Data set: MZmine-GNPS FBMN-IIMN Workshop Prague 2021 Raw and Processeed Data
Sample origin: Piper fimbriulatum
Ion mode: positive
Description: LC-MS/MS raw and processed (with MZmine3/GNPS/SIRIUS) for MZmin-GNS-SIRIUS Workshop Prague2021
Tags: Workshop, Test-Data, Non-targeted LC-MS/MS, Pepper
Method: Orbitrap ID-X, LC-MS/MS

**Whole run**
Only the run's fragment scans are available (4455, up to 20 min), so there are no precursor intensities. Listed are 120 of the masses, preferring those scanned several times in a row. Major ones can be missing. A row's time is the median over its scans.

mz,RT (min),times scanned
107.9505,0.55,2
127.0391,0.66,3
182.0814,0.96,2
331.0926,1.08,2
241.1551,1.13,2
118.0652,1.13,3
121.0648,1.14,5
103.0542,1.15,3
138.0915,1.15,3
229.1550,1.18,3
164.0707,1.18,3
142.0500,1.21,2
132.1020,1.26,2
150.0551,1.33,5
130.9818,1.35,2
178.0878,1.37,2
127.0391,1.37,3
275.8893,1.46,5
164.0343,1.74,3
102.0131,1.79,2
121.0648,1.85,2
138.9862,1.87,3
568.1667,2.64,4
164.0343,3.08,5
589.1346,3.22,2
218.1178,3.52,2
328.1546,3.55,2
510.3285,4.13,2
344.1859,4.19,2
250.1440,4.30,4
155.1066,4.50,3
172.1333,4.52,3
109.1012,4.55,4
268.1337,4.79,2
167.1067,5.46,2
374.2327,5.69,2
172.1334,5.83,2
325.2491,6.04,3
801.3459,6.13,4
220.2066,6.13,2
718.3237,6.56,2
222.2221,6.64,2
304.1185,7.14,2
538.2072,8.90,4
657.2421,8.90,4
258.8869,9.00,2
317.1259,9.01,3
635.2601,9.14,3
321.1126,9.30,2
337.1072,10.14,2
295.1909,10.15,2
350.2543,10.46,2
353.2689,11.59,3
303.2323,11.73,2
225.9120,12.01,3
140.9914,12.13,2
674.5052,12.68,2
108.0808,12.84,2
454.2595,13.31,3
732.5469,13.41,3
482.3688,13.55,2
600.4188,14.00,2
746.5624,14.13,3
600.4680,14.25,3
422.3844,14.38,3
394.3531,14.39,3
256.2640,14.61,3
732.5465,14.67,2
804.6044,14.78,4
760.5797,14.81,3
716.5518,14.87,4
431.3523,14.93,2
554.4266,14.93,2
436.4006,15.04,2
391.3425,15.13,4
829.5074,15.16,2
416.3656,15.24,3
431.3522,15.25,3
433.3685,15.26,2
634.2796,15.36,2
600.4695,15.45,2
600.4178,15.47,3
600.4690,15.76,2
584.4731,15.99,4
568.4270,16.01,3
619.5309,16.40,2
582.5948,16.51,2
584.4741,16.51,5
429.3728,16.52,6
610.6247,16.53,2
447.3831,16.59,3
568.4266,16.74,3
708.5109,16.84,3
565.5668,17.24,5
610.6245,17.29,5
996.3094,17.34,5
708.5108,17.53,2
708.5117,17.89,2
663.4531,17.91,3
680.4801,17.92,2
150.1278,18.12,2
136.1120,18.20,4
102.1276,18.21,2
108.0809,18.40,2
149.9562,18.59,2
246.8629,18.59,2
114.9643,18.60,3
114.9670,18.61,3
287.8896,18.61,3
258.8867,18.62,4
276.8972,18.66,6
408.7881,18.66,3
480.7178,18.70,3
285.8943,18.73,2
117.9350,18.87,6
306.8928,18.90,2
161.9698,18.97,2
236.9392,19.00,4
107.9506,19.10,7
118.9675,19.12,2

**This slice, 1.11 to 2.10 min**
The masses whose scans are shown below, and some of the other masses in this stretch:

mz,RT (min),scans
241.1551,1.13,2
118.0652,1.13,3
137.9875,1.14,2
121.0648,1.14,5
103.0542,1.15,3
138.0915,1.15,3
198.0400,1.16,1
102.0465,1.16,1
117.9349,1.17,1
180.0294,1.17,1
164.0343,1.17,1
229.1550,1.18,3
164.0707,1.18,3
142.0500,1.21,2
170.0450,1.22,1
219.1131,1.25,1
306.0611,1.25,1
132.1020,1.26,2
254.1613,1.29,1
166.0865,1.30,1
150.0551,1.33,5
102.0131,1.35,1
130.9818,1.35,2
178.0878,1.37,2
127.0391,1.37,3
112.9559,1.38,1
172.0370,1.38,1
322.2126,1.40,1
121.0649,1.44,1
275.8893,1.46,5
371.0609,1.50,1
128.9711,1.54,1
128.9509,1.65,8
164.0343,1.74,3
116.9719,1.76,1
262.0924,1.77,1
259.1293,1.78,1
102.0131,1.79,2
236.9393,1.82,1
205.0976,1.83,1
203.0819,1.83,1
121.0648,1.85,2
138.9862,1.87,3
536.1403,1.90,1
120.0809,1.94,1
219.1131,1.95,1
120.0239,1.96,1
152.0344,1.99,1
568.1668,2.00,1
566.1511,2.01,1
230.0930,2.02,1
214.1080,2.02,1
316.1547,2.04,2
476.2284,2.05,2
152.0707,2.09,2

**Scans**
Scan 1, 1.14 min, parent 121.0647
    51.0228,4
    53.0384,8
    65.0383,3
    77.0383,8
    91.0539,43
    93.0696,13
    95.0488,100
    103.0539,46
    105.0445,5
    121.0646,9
The ion is C8H9O+.
Annotated peaks:
- 121.0646: C8H9O+ precursor
- 103.0539: C8H7+ (loss of H2O)
- 95.0488: C6H7O+ (loss of C2H2)
- 93.0696: C7H9+ (loss of CO)
- 91.0539: C7H7+ (loss of CH2O)
- 77.0383: C6H5+ (loss of C2H4O)
- 53.0384: C4H5+ (loss of C4H4O)
- 51.0228: C4H3+ (loss of C4H6O)

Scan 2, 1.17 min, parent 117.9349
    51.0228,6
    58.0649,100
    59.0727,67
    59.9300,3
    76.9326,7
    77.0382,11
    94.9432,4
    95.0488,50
No confident match or formula.

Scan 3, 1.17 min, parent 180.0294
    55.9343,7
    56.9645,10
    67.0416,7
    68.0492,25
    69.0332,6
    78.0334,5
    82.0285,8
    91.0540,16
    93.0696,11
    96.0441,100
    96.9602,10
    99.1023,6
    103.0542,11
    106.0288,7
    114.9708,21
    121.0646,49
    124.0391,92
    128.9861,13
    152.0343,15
Likely formula C8H5NO4 ([M+H]+, ion C8H6NO4+).
Annotated peaks:
- 152.0343: C7H6NO3+ (loss of CO)
- 124.0391: C6H6NO2+ (loss of C2O2)
- 106.0288: C6H4NO+ (loss of C2H2O3)
- 96.0441: C5H6NO+ (loss of C3O3)
- 82.0285: C4H4NO+ (loss of C4H2O3)
- 78.0334: C5H4N+ (loss of C3H2O4)

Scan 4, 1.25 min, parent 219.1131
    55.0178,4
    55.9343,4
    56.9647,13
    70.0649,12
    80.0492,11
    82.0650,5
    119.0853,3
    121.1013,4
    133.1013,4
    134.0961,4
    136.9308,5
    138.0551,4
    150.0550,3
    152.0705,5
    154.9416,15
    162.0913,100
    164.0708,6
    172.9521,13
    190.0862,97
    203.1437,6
Likely formula C12H14N2O2 ([M+H]+, ion C12H15N2O2+).
Annotated peaks:
- 190.0862: C11H12NO2+ (loss of CH3N)
- 164.0708: C9H10NO2+ (loss of C3H5N)
- 162.0913: C10H12NO+ (loss of C2H3NO)
- 152.0705: C8H10NO2+ (loss of C4H5N)
- 82.0650: C5H8N+ (loss of C7H7NO2)
- 80.0492: C5H6N+ (loss of C7H9NO2)
- 70.0649: C4H8N+ (loss of C8H7NO2)

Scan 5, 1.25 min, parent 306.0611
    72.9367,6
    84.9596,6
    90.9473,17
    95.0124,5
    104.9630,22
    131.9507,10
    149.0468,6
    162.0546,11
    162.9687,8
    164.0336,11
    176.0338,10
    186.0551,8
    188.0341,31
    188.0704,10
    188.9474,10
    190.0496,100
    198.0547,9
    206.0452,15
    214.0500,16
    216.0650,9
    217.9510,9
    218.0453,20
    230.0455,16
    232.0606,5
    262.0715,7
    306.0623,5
Tentative composition C14H12NO7+.
Annotated peaks:
- 306.0623: C14H12NO7+ precursor
- 232.0606: C12H10NO4+ (loss of C2H2O3)
- 216.0650: C12H10NO3+ (loss of C2H2O4)
- 214.0500: C12H8NO3+ (loss of C2H4O4)
- 206.0452: C10H8NO4+ (loss of C4H4O3)
- 198.0547: C12H8NO2+ (loss of C2H4O5)
- 190.0496: C10H8NO3+ (loss of C4H4O4)
- 188.0704: C11H10NO2+ (loss of C3H2O5)
- 188.0341: C10H6NO3+ (loss of C4H6O4)
- 186.0551: C11H8NO2+ (loss of C3H4O5)
- 176.0338: C9H6NO3+ (loss of C5H6O4)
- 164.0336: C8H6NO3+ (loss of C6H6O4)
- 162.0546: C9H8NO2+ (loss of C5H4O5)
- 95.0124: C5H3O2+

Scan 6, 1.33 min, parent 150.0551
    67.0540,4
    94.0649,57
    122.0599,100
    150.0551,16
The ion is C8H8NO2+. Class: Pyridines and derivatives.
Annotated peaks:
- 150.0551: C8H8NO2+ precursor
- 122.0599: C7H8NO+ (loss of CO)
- 94.0649: C6H8N+ (loss of C2O2)

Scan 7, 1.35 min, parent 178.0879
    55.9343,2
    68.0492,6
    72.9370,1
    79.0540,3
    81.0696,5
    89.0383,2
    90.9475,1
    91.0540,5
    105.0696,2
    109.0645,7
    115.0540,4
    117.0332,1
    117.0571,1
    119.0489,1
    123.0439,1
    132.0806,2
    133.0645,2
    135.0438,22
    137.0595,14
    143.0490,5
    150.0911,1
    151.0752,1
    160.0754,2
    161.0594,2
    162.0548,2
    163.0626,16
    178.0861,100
Small ions: 151.0752 C9H11O2+, 137.0595 C8H9O2+, 132.0806 C9H10N+, 115.0540 C9H7+, 109.0645 C7H9O+, 105.0696 C8H9+, 91.0540 C7H7+, 89.0383 C7H5+, 81.0696 C6H9+, 79.0540 C6H7+, 68.0492 C4H6N+. Commonly read as 91.0540 (benzyl or tropylium), though other structures fit.

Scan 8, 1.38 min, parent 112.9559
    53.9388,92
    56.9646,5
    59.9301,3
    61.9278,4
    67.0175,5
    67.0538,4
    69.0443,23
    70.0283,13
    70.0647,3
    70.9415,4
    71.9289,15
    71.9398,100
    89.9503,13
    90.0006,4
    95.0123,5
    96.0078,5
No confident match or formula.

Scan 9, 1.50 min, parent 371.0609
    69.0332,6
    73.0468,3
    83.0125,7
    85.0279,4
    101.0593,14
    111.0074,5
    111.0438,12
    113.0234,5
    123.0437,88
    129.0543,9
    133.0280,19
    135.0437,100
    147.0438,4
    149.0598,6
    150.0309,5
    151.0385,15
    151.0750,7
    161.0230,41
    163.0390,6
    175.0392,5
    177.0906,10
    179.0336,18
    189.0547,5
The ion is C15H15O11+.
Annotated peaks:
- 189.0547: C11H9O3+ (loss of C4H6O8)
- 179.0336: C9H7O4+ (loss of C6H8O7)
- 177.0906: C11H13O2+ (loss of C4H2O9)
- 175.0392: C10H7O3+ (loss of C5H8O8)
- 163.0390: C9H7O3+
- 161.0230: C9H5O3+
- 151.0750: C9H11O2+
- 151.0385: C8H7O3+
- 149.0598: C9H9O2+
- 147.0438: C9H7O2+
- 135.0437: C8H7O2+
- 133.0280: C8H5O2+
- 129.0543: C6H9O3+
- 123.0437: C7H7O2+
- 113.0234: C5H5O3+
- 111.0438: C6H7O2+
- 111.0074: C5H3O3+
- 101.0593: C5H9O2+
- 85.0279: C4H5O2+
- 83.0125: C4H3O2+
- 69.0332: C4H5O+

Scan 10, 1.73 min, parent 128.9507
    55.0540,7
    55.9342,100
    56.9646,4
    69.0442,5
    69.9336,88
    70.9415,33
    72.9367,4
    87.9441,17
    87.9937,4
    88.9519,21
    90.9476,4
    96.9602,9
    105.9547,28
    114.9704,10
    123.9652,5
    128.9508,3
Reads as inorganic or metal-containing ion.

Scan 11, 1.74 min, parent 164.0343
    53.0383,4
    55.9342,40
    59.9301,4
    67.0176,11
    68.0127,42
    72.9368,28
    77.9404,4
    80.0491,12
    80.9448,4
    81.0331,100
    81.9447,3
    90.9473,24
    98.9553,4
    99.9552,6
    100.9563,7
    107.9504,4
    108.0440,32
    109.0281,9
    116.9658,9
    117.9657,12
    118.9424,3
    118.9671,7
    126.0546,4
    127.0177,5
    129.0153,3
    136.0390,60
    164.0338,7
The ion is C8H6NO3+.
Annotated peaks:
- 164.0338: C8H6NO3+ precursor
- 136.0390: C7H6NO2+ (loss of CO)
- 109.0281: C6H5O2+ (loss of C2HNO)
- 108.0440: C6H6NO+ (loss of C2O2)
- 81.0331: C5H5O+ (loss of C3HNO2)
- 80.0491: C5H6N+ (loss of C3O3)
- 68.0127: C3H2NO+ (loss of C5H4O2)
- 67.0176: C4H3O+ (loss of C4H3NO2)

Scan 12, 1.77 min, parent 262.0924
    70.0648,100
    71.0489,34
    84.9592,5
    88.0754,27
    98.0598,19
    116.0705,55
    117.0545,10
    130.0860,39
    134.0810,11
The ion is C10H16NO7+. Class: Carboxylic acids and derivatives.
Annotated peaks:
- 134.0810: C5H12NO3+ (loss of C5H4O4)
- 130.0860: C6H12NO2+ (loss of C4H4O5)
- 117.0545: C5H9O3+ (loss of C5H7NO4)
- 116.0705: C5H10NO2+ (loss of C5H6O5)
- 98.0598: C5H8NO+ (loss of C5H8O6)
- 88.0754: C4H10NO+ (loss of C6H6O6)
- 71.0489: C4H7O+ (loss of C6H9NO6)
- 70.0648: C4H8N+ (loss of C6H8O7)

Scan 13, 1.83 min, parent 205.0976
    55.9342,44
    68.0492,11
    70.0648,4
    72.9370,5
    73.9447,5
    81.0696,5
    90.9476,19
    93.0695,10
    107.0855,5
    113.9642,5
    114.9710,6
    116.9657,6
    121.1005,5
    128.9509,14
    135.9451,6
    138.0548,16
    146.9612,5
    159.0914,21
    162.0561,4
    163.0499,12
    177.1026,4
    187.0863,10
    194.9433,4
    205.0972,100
Tentative composition C11H13N2O2+.

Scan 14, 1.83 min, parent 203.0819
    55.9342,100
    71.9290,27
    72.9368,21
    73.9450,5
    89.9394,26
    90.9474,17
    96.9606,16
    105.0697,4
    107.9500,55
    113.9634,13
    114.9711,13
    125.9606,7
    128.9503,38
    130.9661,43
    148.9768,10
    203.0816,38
Tentative composition C11H11N2O2+. Some main peaks are unassigned, so the spectrum may be mixed.

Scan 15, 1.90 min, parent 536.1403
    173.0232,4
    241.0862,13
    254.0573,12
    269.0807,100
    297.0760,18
Tentative composition C24H26NO13+.
Annotated peaks:
- 297.0760: C17H13O5+
- 269.0807: C16H13O4+
- 254.0573: C15H10O4+•
- 241.0862: C15H13O3+

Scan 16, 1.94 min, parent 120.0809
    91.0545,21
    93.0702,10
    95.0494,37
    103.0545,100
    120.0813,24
The ion is C8H10N+.
Annotated peaks:
- 120.0813: C8H10N+ precursor
- 103.0545: C8H7+ (loss of NH3)
- 93.0702: C7H9+ (loss of HCN)
- 91.0545: C7H7+ (loss of CH3N)

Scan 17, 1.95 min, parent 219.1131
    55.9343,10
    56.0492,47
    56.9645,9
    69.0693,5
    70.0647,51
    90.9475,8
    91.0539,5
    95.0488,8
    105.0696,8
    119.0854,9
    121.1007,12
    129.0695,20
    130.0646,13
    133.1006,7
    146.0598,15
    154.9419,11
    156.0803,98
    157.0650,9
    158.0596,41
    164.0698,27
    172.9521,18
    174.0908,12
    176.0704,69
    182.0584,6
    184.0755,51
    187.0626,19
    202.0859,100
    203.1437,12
Formula C12H14N2O2 ([M+H]+), rings plus double bonds: 7. No structure assigned.
Annotated peaks:
- 202.0859: C12H12NO2+ (loss of NH3)
- 187.0626: C11H9NO2+•
- 184.0755: C12H10NO+ (loss of H2O + NH3)
- 176.0704: C10H10NO2+ (loss of C2H5N)
- 174.0908: C11H12NO+ (loss of CH3NO)
- 164.0698: C9H10NO2+ (loss of C3H5N)
- 158.0596: C10H8NO+ (loss of C2H7NO)
- 157.0650: C11H9O+ (loss of CH6N2O)
- 156.0803: C11H10N+ (loss of CH5NO2)
- 146.0598: C9H8NO+ (loss of C3H7NO)
- 133.1006: C10H13+ (loss of C2H2N2O2)
- 130.0646: C9H8N+ (loss of C3H7NO2)
- 129.0695: C10H9+ (loss of C2H6N2O2)
- 121.1007: C9H13+ (loss of C3H2N2O2)
- 119.0854: C9H11+ (loss of C3H4N2O2)
- 105.0696: C8H9+ (loss of C4H6N2O2)
- 95.0488: C6H7O+ (loss of C6H8N2O)
- 91.0539: C7H7+ (loss of C5H8N2O2)
- 70.0647: C4H8N+ (loss of C8H7NO2)
- 69.0693: C5H9+ (loss of C7H6N2O2)
- 56.0492: C3H6N+ (loss of C9H9NO2)

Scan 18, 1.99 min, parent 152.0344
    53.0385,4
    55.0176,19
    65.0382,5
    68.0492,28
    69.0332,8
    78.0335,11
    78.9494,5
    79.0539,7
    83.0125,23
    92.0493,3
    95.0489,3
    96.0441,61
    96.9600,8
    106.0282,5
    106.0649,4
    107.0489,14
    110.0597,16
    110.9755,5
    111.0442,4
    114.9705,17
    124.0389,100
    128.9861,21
The ion is C7H6NO3+.
Annotated peaks:
- 124.0389: C6H6NO2+ (loss of CO)
- 106.0282: C6H4NO+ (loss of CH2O2)
- 96.0441: C5H6NO+ (loss of C2O2)
- 83.0125: C4H3O2+ (loss of C3H3NO)
- 78.0335: C5H4N+ (loss of C2H2O3)
- 69.0332: C4H5O+ (loss of C3HNO2)
- 68.0492: C4H6N+ (loss of C3O3)
- 65.0382: C5H5+ (loss of C2HNO3)
- 55.0176: C3H3O+ (loss of C4H3NO2)

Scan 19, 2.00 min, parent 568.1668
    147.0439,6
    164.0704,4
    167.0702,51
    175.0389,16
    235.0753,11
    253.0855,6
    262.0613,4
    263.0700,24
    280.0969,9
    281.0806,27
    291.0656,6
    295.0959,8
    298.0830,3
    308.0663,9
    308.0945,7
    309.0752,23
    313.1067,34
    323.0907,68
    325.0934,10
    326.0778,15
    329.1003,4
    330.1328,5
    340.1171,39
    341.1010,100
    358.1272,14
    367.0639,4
Formula only (level 4): ion C25H30NO14+; adduct uncertain.
Annotated peaks:
- 358.1272: C19H20NO6+
- 341.1010: C19H17O6+
- 340.1171: C19H18NO5+
- 330.1328: C18H20NO5+
- 326.0778: C18H14O6+•
- 323.0907: C19H15O5+
- 313.1067: C18H17O5+
- 309.0752: C18H13O5+
- 295.0959: C18H15O4+
- 291.0656: C18H11O4+
- 281.0806: C17H13O4+
- 280.0969: C17H14NO3+
- 263.0700: C17H11O3+
- 253.0855: C16H13O3+
- 235.0753: C16H11O2+
- 175.0389: C10H7O3+
- 167.0702: C9H11O3+
- 164.0704: C9H10NO2+
- 147.0439: C9H7O2+

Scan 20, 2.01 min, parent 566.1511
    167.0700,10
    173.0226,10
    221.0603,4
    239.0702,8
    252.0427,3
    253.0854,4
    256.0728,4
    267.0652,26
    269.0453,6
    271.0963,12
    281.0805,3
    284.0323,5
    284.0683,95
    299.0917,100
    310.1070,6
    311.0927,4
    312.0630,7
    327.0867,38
Precursor ion composition C25H28NO14+; no structure assigned.
Annotated peaks:
- 327.0867: C18H15O6+
- 310.1070: C18H16NO4+
- 299.0917: C17H15O5+
- 284.0683: C16H12O5+•
- 271.0963: C16H15O4+
- 267.0652: C16H11O4+
- 239.0702: C15H11O3+
- 167.0700: C9H11O3+

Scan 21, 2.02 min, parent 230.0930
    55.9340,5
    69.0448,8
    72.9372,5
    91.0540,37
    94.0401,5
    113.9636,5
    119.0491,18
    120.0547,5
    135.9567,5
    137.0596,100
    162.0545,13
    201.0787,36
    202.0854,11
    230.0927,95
Small ions: 137.0596 C8H9O2+, 91.0540 C7H7+, 69.0448 C3H5N2+. Commonly read as 91.0540 (benzyl or tropylium), though other structures fit.

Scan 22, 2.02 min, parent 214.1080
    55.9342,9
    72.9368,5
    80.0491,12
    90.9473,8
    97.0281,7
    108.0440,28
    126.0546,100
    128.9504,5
Likely formula C10H15NO4 ([M+H]+, ion C10H16NO4+).
Annotated peaks:
- 126.0546: C6H8NO2+ (loss of C4H8O2)
- 108.0440: C6H6NO+ (loss of C4H10O3)
- 97.0281: C5H5O2+ (loss of C5H11NO2)
- 80.0491: C5H6N+ (loss of C5H10O4)

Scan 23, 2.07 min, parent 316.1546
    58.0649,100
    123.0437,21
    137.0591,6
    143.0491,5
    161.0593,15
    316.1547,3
Likely formula C18H22NO4 ([M]+, ion C18H22NO4+).
Ranked candidates for C18H22NO4 [M]+:
- C[N+]1(C)CCc2cc(O)c(O)cc2C1Cc1ccc(O)c(O)c1, p=0.48
- something else, p=0.52
Annotated peaks:
- 316.1547: C18H22NO4+ precursor
- 161.0593: C10H9O2+ (loss of C8H13NO2)
- 143.0491: C10H7O+ (loss of C8H15NO3)
- 137.0591: C8H9O2+ (loss of C10H13NO2)
- 123.0437: C7H7O2+ (loss of C11H15NO2)
- 58.0649: C3H8N+

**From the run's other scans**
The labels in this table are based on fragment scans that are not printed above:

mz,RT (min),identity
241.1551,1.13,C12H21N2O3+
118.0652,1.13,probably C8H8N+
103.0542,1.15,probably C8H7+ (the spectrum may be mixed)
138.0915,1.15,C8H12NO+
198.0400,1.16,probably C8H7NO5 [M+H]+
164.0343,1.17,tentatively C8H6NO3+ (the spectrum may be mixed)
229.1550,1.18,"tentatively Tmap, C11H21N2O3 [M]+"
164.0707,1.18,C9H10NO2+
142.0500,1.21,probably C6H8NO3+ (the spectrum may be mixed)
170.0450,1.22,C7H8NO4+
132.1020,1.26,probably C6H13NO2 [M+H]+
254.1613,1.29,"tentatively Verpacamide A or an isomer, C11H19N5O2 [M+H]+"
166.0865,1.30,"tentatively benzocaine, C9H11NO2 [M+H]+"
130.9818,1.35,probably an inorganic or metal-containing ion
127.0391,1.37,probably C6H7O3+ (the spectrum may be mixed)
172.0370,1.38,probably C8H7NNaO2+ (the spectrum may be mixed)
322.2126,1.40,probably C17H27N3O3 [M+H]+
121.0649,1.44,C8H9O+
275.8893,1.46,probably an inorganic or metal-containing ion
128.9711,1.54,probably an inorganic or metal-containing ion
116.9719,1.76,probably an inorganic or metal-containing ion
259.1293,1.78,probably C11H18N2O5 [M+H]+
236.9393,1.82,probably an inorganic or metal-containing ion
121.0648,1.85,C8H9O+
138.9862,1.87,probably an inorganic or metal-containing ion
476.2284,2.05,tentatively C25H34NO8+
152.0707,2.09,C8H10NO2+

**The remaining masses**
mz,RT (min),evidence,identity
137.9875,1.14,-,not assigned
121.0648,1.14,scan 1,C8H9O+
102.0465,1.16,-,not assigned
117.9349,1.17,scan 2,not assigned
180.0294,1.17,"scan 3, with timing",probably [M+H-H2O]+ of the molecule that gives 198.0400 (C8H7NO5)
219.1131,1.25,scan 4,probably C12H14N2O2 [M+H]+
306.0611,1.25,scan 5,tentatively C14H12NO7+
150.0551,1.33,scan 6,C8H8NO2+
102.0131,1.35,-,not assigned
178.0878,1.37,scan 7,not assigned
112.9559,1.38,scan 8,not assigned
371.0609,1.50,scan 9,C15H15O11+
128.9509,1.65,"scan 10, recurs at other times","probably an inorganic or metal-containing ion (perhaps background, or a peak's tail)"
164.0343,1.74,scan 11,C8H6NO3+
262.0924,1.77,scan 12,C10H16NO7+
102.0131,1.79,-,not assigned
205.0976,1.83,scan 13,tentatively C11H13N2O2+
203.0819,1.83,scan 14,tentatively C11H11N2O2+ (the spectrum may be mixed)
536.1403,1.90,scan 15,tentatively C24H26NO13+
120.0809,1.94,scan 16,C8H10N+
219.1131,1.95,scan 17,probably C12H14N2O2 [M+H]+
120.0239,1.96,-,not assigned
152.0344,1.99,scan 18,C7H6NO3+
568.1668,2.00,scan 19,C25H30NO14+
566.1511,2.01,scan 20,C25H28NO14+
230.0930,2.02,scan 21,not assigned
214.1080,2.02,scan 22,probably C10H15NO4 [M+H]+
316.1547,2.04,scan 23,probably C18H22NO4 [M]+

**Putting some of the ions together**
- At 1.16 min, 2 masses probably come from one molecule, C8H7NO5: 198.0400 [M+H]+ and 180.0294 [M+H-H2O]+.